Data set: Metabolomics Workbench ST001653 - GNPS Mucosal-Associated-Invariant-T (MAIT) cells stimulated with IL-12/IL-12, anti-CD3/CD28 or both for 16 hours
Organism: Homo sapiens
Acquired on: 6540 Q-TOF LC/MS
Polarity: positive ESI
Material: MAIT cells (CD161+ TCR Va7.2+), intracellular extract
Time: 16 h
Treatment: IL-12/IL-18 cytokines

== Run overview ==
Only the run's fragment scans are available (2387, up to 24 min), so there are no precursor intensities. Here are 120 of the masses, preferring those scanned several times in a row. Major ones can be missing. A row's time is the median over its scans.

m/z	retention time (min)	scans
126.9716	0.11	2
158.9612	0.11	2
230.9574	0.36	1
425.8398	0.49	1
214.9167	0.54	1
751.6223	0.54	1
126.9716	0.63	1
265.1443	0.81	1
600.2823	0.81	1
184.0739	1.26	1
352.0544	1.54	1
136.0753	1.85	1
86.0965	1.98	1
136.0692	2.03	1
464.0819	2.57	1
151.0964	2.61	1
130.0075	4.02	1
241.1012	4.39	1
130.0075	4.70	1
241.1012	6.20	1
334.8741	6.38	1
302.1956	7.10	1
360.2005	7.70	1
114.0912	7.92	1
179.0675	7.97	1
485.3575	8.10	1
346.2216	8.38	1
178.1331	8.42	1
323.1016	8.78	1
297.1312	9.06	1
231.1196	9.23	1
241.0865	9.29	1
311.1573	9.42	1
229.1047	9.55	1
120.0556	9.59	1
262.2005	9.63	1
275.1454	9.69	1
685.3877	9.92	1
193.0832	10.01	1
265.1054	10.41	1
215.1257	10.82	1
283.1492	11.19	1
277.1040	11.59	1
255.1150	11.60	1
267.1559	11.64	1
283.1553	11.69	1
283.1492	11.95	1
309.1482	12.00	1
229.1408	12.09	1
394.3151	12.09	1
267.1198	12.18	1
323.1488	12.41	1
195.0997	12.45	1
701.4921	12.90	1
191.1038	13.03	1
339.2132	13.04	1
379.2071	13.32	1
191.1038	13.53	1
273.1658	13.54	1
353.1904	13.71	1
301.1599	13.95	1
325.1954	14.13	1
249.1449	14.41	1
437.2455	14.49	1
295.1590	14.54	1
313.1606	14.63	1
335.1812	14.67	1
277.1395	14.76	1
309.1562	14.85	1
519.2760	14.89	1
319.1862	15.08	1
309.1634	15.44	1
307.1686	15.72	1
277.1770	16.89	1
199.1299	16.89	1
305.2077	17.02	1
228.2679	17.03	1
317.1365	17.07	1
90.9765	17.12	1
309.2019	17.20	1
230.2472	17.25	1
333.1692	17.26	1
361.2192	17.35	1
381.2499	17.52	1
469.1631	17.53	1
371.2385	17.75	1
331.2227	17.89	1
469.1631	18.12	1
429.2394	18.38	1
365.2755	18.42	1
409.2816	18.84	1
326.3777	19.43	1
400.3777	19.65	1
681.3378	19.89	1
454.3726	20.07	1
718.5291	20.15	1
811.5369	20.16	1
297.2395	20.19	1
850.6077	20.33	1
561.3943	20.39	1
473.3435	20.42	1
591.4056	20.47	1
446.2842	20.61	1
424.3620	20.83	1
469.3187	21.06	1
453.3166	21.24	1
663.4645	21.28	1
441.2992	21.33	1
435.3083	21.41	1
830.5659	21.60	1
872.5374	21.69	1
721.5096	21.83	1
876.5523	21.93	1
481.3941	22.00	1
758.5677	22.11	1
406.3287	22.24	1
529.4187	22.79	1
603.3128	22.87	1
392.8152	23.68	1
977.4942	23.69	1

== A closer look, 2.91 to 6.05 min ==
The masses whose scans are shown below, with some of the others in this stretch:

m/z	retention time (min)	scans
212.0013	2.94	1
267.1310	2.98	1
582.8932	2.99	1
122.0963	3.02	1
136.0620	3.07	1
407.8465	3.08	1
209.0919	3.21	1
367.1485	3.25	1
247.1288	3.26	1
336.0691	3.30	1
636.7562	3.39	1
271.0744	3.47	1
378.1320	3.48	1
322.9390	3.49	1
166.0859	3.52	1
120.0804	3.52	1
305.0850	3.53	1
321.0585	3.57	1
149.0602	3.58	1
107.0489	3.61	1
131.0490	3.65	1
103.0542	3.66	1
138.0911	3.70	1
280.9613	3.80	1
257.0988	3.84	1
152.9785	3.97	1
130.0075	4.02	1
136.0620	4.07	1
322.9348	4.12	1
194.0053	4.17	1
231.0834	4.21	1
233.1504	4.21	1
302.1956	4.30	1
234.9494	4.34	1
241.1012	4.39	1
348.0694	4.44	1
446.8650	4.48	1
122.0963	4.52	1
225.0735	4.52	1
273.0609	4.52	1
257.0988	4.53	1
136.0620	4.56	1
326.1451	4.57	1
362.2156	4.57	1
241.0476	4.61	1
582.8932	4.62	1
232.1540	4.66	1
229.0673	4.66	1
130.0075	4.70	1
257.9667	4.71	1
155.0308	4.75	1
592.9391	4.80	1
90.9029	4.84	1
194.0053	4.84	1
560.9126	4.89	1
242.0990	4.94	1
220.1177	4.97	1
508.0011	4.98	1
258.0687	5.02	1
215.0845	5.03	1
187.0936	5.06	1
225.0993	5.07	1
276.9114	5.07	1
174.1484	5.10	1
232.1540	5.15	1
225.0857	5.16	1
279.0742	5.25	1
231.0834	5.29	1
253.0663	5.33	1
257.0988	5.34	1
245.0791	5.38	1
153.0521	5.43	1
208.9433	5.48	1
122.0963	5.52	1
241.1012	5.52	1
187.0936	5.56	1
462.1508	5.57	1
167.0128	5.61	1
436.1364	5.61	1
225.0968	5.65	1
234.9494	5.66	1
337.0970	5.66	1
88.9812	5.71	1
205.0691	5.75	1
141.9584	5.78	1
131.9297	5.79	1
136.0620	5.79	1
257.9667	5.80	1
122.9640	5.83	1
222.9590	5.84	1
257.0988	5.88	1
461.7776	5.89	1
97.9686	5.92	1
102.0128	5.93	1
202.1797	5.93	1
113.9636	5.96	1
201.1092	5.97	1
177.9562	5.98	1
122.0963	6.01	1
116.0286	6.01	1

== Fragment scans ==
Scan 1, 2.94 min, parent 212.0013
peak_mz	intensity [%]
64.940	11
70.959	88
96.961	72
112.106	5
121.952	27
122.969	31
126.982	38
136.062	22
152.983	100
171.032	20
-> Likely inorganic or metal-containing ion.

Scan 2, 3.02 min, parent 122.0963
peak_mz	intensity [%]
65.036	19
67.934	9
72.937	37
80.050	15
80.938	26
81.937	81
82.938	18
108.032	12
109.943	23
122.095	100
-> C8H12N+; most likely C8H11N as [M+H]+. No structure assigned. Some main peaks are unassigned, so the spectrum may be mixed.

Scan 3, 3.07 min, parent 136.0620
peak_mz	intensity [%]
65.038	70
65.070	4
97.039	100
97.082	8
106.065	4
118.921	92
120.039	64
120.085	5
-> Best ion formula, uncertain: C5H6N5+. This scan alone may not settle the call.

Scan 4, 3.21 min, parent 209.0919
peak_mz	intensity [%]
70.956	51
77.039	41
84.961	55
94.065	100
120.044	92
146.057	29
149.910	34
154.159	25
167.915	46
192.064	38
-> C10H13N2O3+; most likely C10H12N2O3 as [M+H]+. No structure assigned.
Annotated peaks: 77.039: C6H5+; 94.065: C6H8N+; 120.044: C7H6NO+ (C3H7NO2 lost); 192.064: C10H10NO3+ (NH3 lost)
Ranked candidates for C10H12N2O3 [M+H]+: Kynurenine, Nc1ccccc1C(=O)CC(N)C(=O)O, p=0.44; none of these, p=0.56

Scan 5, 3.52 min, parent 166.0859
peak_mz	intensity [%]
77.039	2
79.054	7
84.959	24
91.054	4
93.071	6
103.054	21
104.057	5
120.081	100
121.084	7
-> [M+H]+, C9H11NO2, C(N)(Cc1ccccc1)C(=O)O, Phenylalanine [level 2] Stereochemistry is not determined.
Annotated peaks: 77.039: C6H5+ phenyl; 79.054: C6H7+ (*c1ccccc1); 91.054: C7H7+ benzyl/tropylium; 93.071: C7H9+ (*Cc1ccccc1); 103.054: C8H7+ (CH5NO2 lost); 120.081: C8H10N+ phenylalanine immonium

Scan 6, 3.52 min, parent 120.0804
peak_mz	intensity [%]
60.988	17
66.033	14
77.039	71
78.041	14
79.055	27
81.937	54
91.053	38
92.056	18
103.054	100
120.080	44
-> Ion formula C8H10N+; adduct and structure open. May be an in-source fragment.
Annotated peaks: 77.039: C6H5+ (C2H5N lost); 91.053: C7H7+ (CH3N lost); 103.054: C8H7+ (NH3 lost); 120.080: precursor

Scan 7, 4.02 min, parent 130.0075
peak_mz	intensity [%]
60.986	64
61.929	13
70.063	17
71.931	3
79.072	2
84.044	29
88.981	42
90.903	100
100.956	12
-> Likely inorganic or metal-containing ion.

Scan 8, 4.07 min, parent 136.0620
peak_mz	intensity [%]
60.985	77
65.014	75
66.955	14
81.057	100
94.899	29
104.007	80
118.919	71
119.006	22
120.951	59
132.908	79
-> Best ion formula, uncertain: C5H6N5+. Some main peaks are unassigned, so the spectrum may be mixed.

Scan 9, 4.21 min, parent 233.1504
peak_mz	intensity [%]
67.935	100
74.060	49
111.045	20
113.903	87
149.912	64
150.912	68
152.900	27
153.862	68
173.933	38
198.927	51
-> Best ion formula, uncertain: C10H21N2O4+. This scan alone may not settle the call. Some main peaks are unassigned, so the spectrum may be mixed.

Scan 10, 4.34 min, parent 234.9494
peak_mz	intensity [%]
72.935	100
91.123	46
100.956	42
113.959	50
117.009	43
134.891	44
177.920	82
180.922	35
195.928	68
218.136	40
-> Likely inorganic or metal-containing ion.

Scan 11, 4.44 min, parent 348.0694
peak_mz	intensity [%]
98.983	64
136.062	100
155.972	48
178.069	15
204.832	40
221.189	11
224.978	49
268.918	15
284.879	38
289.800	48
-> Best ion formula, uncertain: C10H15N5O7P+.
Annotated peaks: 98.983: H4O4P+; 136.062: C5H6N5+; 155.972: C4HN2O3P+•; 224.978: C3H4N3O7P+•
Ranked candidates for C10H14N5O7P [M+H]+: 2'-Adenylic acid, Nc1ncnc2c1ncn2C1OC(CO)C(O)C1OP(=O)(O)O, p=0.29; 3'-AMP, Nc1ncnc2c1ncn2C1OC(CO)C(OP(=O)(O)O)C1O, p=0.03; none of these, p=0.68

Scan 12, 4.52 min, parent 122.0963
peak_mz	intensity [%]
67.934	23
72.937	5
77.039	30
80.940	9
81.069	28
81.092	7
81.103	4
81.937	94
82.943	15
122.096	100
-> Best ion formula, uncertain: C8H12N+.

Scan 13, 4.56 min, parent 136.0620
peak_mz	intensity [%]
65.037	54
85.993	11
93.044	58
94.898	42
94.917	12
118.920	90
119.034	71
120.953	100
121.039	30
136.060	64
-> Best ion formula, uncertain: C5H6N5+. Some main peaks are unassigned, so the spectrum may be mixed.

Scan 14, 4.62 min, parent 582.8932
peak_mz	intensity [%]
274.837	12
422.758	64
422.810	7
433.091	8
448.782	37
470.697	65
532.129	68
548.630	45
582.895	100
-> Likely inorganic or metal-containing ion.

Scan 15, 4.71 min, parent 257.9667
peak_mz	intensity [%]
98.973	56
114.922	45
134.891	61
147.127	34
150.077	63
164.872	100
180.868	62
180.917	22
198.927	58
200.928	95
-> Likely inorganic or metal-containing ion.

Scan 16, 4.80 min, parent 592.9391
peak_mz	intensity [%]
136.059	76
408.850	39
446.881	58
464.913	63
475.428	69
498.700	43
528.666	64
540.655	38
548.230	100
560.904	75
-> Likely inorganic or metal-containing ion.

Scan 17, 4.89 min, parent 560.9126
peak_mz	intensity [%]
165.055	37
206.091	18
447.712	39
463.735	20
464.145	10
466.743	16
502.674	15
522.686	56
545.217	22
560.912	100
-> Likely inorganic or metal-containing ion.

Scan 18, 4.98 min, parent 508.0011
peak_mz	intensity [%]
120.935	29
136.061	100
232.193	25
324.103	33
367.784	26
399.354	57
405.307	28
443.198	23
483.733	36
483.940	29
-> Best ion formula, uncertain: C10H17N5O13P3+. Some main peaks are unassigned, so the spectrum may be mixed.

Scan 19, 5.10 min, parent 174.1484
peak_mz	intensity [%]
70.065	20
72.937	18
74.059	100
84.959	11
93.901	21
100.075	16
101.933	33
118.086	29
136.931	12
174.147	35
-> C9H20NO2+; most likely C9H19NO2 as [M+H]+. No structure assigned.
Annotated peaks: 70.065: C4H8N+; 74.059: C3H8NO+; 100.075: C5H10NO+ (C4H10O lost); 118.086: C5H12NO2+ (C4H8 lost); 174.147: precursor
Ranked candidates for C9H19NO2 [M+H]+: CC1(C)CC(O)CC(C)(C)N1O, p=0.43; 3,3,7,7-tetramethyloxazepan-5-ol, CC1(C)CC(O)CC(C)(C)ON1, p=0.03; none of these, p=0.54

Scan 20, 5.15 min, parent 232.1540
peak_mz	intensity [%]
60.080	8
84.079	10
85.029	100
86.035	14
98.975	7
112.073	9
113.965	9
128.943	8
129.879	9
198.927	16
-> acylcarnitine; CAR 4:0; C11H21NO4; [M+H]+. Branching and the place of the chain on the backbone are not determined.
Annotated peaks: 60.080: C3H10N+; 85.029: C4H5O2+

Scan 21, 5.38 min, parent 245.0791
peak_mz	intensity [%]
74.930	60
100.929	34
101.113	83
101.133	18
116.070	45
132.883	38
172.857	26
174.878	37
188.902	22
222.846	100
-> Not annotated.

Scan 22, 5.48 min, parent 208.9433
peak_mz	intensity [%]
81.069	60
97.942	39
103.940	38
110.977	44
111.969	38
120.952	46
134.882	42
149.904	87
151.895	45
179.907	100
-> Likely inorganic or metal-containing ion.

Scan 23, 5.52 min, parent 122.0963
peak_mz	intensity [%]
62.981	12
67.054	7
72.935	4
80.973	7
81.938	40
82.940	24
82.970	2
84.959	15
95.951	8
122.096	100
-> Best ion formula, uncertain: C8H12N+. This scan alone may not settle the call.

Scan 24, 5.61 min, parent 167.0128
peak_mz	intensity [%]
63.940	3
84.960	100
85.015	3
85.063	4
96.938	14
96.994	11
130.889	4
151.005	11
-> Likely inorganic or metal-containing ion.

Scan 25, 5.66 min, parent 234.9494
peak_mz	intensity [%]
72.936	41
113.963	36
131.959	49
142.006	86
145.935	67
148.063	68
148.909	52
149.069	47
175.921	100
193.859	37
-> Likely inorganic or metal-containing ion.

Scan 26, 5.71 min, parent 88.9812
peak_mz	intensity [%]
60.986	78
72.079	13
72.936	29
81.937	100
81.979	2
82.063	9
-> Likely inorganic or metal-containing ion. This scan alone may not settle the call.

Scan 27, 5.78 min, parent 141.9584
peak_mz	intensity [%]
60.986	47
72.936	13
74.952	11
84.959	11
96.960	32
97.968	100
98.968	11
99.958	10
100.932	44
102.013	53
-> Likely inorganic or metal-containing ion.

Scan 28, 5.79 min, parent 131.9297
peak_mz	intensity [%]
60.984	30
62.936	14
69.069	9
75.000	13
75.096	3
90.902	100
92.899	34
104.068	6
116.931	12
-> Likely inorganic or metal-containing ion.

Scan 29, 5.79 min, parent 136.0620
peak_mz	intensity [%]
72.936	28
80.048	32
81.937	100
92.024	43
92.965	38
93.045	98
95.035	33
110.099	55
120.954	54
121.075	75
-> Best ion formula, uncertain: C5H6N5+. Some main peaks are unassigned, so the spectrum may be mixed.

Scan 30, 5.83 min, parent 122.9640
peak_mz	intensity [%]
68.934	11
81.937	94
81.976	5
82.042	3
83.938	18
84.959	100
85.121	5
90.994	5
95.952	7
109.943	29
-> Likely inorganic or metal-containing ion.

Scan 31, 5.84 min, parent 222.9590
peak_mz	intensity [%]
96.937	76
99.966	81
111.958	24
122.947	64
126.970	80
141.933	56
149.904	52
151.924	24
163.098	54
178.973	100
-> Likely inorganic or metal-containing ion.

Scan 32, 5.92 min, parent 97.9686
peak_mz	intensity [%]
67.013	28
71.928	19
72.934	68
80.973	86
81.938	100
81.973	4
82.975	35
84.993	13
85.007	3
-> Likely inorganic or metal-containing ion. This scan alone may not settle the call.

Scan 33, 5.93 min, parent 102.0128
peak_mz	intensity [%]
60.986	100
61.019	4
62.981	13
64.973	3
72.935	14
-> Likely inorganic or metal-containing ion. This scan alone may not settle the call.

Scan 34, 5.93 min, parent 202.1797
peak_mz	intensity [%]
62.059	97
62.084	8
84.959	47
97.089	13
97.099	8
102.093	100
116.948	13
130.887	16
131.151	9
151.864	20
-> Ion formula C11H24NO2+; adduct and structure open. This scan alone may not settle the call.

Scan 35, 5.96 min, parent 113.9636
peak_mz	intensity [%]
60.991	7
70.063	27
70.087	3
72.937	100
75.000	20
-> Likely inorganic or metal-containing ion.

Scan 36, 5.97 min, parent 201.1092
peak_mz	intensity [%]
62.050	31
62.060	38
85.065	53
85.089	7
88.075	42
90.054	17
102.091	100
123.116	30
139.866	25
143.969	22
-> No annotation.

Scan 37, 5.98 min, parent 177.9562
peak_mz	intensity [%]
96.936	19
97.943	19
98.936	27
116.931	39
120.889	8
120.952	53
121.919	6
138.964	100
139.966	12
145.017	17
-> Likely inorganic or metal-containing ion.

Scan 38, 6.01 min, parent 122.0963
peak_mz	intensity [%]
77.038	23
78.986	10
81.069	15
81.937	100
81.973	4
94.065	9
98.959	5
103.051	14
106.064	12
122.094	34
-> Best ion formula, uncertain: C8H12N+. This scan alone may not settle the call. Some main peaks are unassigned, so the spectrum may be mixed.

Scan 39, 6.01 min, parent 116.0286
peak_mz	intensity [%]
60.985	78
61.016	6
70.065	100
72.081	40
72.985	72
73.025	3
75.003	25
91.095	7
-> No confident match or formula.

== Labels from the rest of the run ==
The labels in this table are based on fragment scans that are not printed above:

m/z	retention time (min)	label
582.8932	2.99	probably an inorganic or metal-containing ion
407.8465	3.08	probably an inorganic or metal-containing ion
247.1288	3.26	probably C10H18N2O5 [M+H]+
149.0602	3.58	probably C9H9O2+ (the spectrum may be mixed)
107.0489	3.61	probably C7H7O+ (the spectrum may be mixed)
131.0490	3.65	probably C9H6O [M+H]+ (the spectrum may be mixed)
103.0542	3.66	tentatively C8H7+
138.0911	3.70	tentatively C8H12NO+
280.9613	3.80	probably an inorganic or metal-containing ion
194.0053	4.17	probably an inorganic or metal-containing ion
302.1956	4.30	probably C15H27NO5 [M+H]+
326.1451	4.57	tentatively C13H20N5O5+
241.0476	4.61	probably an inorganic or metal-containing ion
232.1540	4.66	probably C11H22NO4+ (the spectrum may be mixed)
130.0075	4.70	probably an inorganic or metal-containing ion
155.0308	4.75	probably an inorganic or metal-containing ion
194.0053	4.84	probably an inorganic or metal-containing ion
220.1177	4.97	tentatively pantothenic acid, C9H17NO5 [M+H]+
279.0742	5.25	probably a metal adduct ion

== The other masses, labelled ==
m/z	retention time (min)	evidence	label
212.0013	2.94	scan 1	probably an inorganic or metal-containing ion
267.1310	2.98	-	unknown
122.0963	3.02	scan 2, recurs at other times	probably C8H11N [M+H]+ (the spectrum may be mixed) (perhaps background, or a peak's tail)
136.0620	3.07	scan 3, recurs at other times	tentatively C5H6N5+ (perhaps background, or a peak's tail)
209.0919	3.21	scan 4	probably C10H12N2O3 [M+H]+
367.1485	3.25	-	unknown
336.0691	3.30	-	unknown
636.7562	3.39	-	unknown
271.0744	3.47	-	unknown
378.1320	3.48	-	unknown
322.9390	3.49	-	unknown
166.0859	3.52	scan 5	putatively Phenylalanine, C9H11NO2 [M+H]+
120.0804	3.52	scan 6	C8H10N+
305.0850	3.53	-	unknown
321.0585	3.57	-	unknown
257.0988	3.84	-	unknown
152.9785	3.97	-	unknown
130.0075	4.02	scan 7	probably an inorganic or metal-containing ion
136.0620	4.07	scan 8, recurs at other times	tentatively C5H6N5+ (the spectrum may be mixed) (perhaps background, or a peak's tail)
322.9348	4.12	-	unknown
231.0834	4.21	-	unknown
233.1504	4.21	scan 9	tentatively C10H21N2O4+ (the spectrum may be mixed)
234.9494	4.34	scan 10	probably an inorganic or metal-containing ion
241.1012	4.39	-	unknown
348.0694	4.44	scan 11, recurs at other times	tentatively C10H15N5O7P+ (perhaps background, or a peak's tail)
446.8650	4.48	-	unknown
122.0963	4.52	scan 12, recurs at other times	tentatively C8H12N+ (perhaps background, or a peak's tail)
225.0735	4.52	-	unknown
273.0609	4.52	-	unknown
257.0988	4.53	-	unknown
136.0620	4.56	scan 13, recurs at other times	tentatively C5H6N5+ (the spectrum may be mixed) (perhaps background, or a peak's tail)
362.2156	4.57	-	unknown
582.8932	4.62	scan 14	probably an inorganic or metal-containing ion
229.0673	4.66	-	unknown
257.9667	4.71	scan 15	probably an inorganic or metal-containing ion
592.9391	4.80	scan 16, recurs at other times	probably an inorganic or metal-containing ion (perhaps background, or a peak's tail)
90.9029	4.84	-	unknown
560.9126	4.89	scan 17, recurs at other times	probably an inorganic or metal-containing ion (perhaps background, or a peak's tail)
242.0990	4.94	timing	probably [M+Na]+ of the molecule that gives 220.1177 (tentatively pantothenic acid)
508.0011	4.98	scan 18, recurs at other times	tentatively C10H17N5O13P3+ (the spectrum may be mixed) (perhaps background, or a peak's tail)
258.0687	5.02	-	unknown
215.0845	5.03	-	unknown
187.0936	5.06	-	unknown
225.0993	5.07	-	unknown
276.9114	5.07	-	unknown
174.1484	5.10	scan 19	probably C9H19NO2 [M+H]+
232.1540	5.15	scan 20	CAR 4:0, C11H21NO4 [M+H]+
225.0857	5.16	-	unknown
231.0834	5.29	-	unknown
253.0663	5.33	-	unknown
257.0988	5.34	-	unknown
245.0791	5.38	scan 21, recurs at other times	unknown (perhaps background, or a peak's tail)
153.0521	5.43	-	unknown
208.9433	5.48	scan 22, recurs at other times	probably an inorganic or metal-containing ion (perhaps background, or a peak's tail)
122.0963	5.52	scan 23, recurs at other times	tentatively C8H12N+ (perhaps background, or a peak's tail)
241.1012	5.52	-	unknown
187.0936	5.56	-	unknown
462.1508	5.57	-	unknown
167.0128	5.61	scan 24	probably an inorganic or metal-containing ion
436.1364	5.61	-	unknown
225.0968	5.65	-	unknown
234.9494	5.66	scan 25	probably an inorganic or metal-containing ion
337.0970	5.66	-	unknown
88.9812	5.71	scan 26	probably an inorganic or metal-containing ion
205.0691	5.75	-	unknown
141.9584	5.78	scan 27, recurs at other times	probably an inorganic or metal-containing ion (perhaps background, or a peak's tail)
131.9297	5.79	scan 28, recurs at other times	probably an inorganic or metal-containing ion (perhaps background, or a peak's tail)
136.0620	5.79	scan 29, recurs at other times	tentatively C5H6N5+ (the spectrum may be mixed) (perhaps background, or a peak's tail)
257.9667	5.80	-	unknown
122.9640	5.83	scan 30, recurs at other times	probably an inorganic or metal-containing ion (perhaps background, or a peak's tail)
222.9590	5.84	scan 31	probably an inorganic or metal-containing ion
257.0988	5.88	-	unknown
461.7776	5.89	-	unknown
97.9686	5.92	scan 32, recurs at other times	probably an inorganic or metal-containing ion (perhaps background, or a peak's tail)
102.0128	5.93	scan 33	probably an inorganic or metal-containing ion
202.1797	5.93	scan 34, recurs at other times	probably C11H24NO2+ (perhaps background, or a peak's tail)
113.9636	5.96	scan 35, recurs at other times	probably an inorganic or metal-containing ion (perhaps background, or a peak's tail)
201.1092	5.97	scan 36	unknown
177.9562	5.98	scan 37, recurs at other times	probably an inorganic or metal-containing ion (perhaps background, or a peak's tail)
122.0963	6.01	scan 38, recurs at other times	tentatively C8H12N+ (the spectrum may be mixed) (perhaps background, or a peak's tail)
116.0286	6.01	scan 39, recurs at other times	unknown (perhaps background, or a peak's tail)

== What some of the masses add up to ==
- At 4.97 min, 2 masses probably come from one molecule, tentatively pantothenic acid (C9H17NO5): 220.1177 [M+H]+ and 242.0990 [M+Na]+.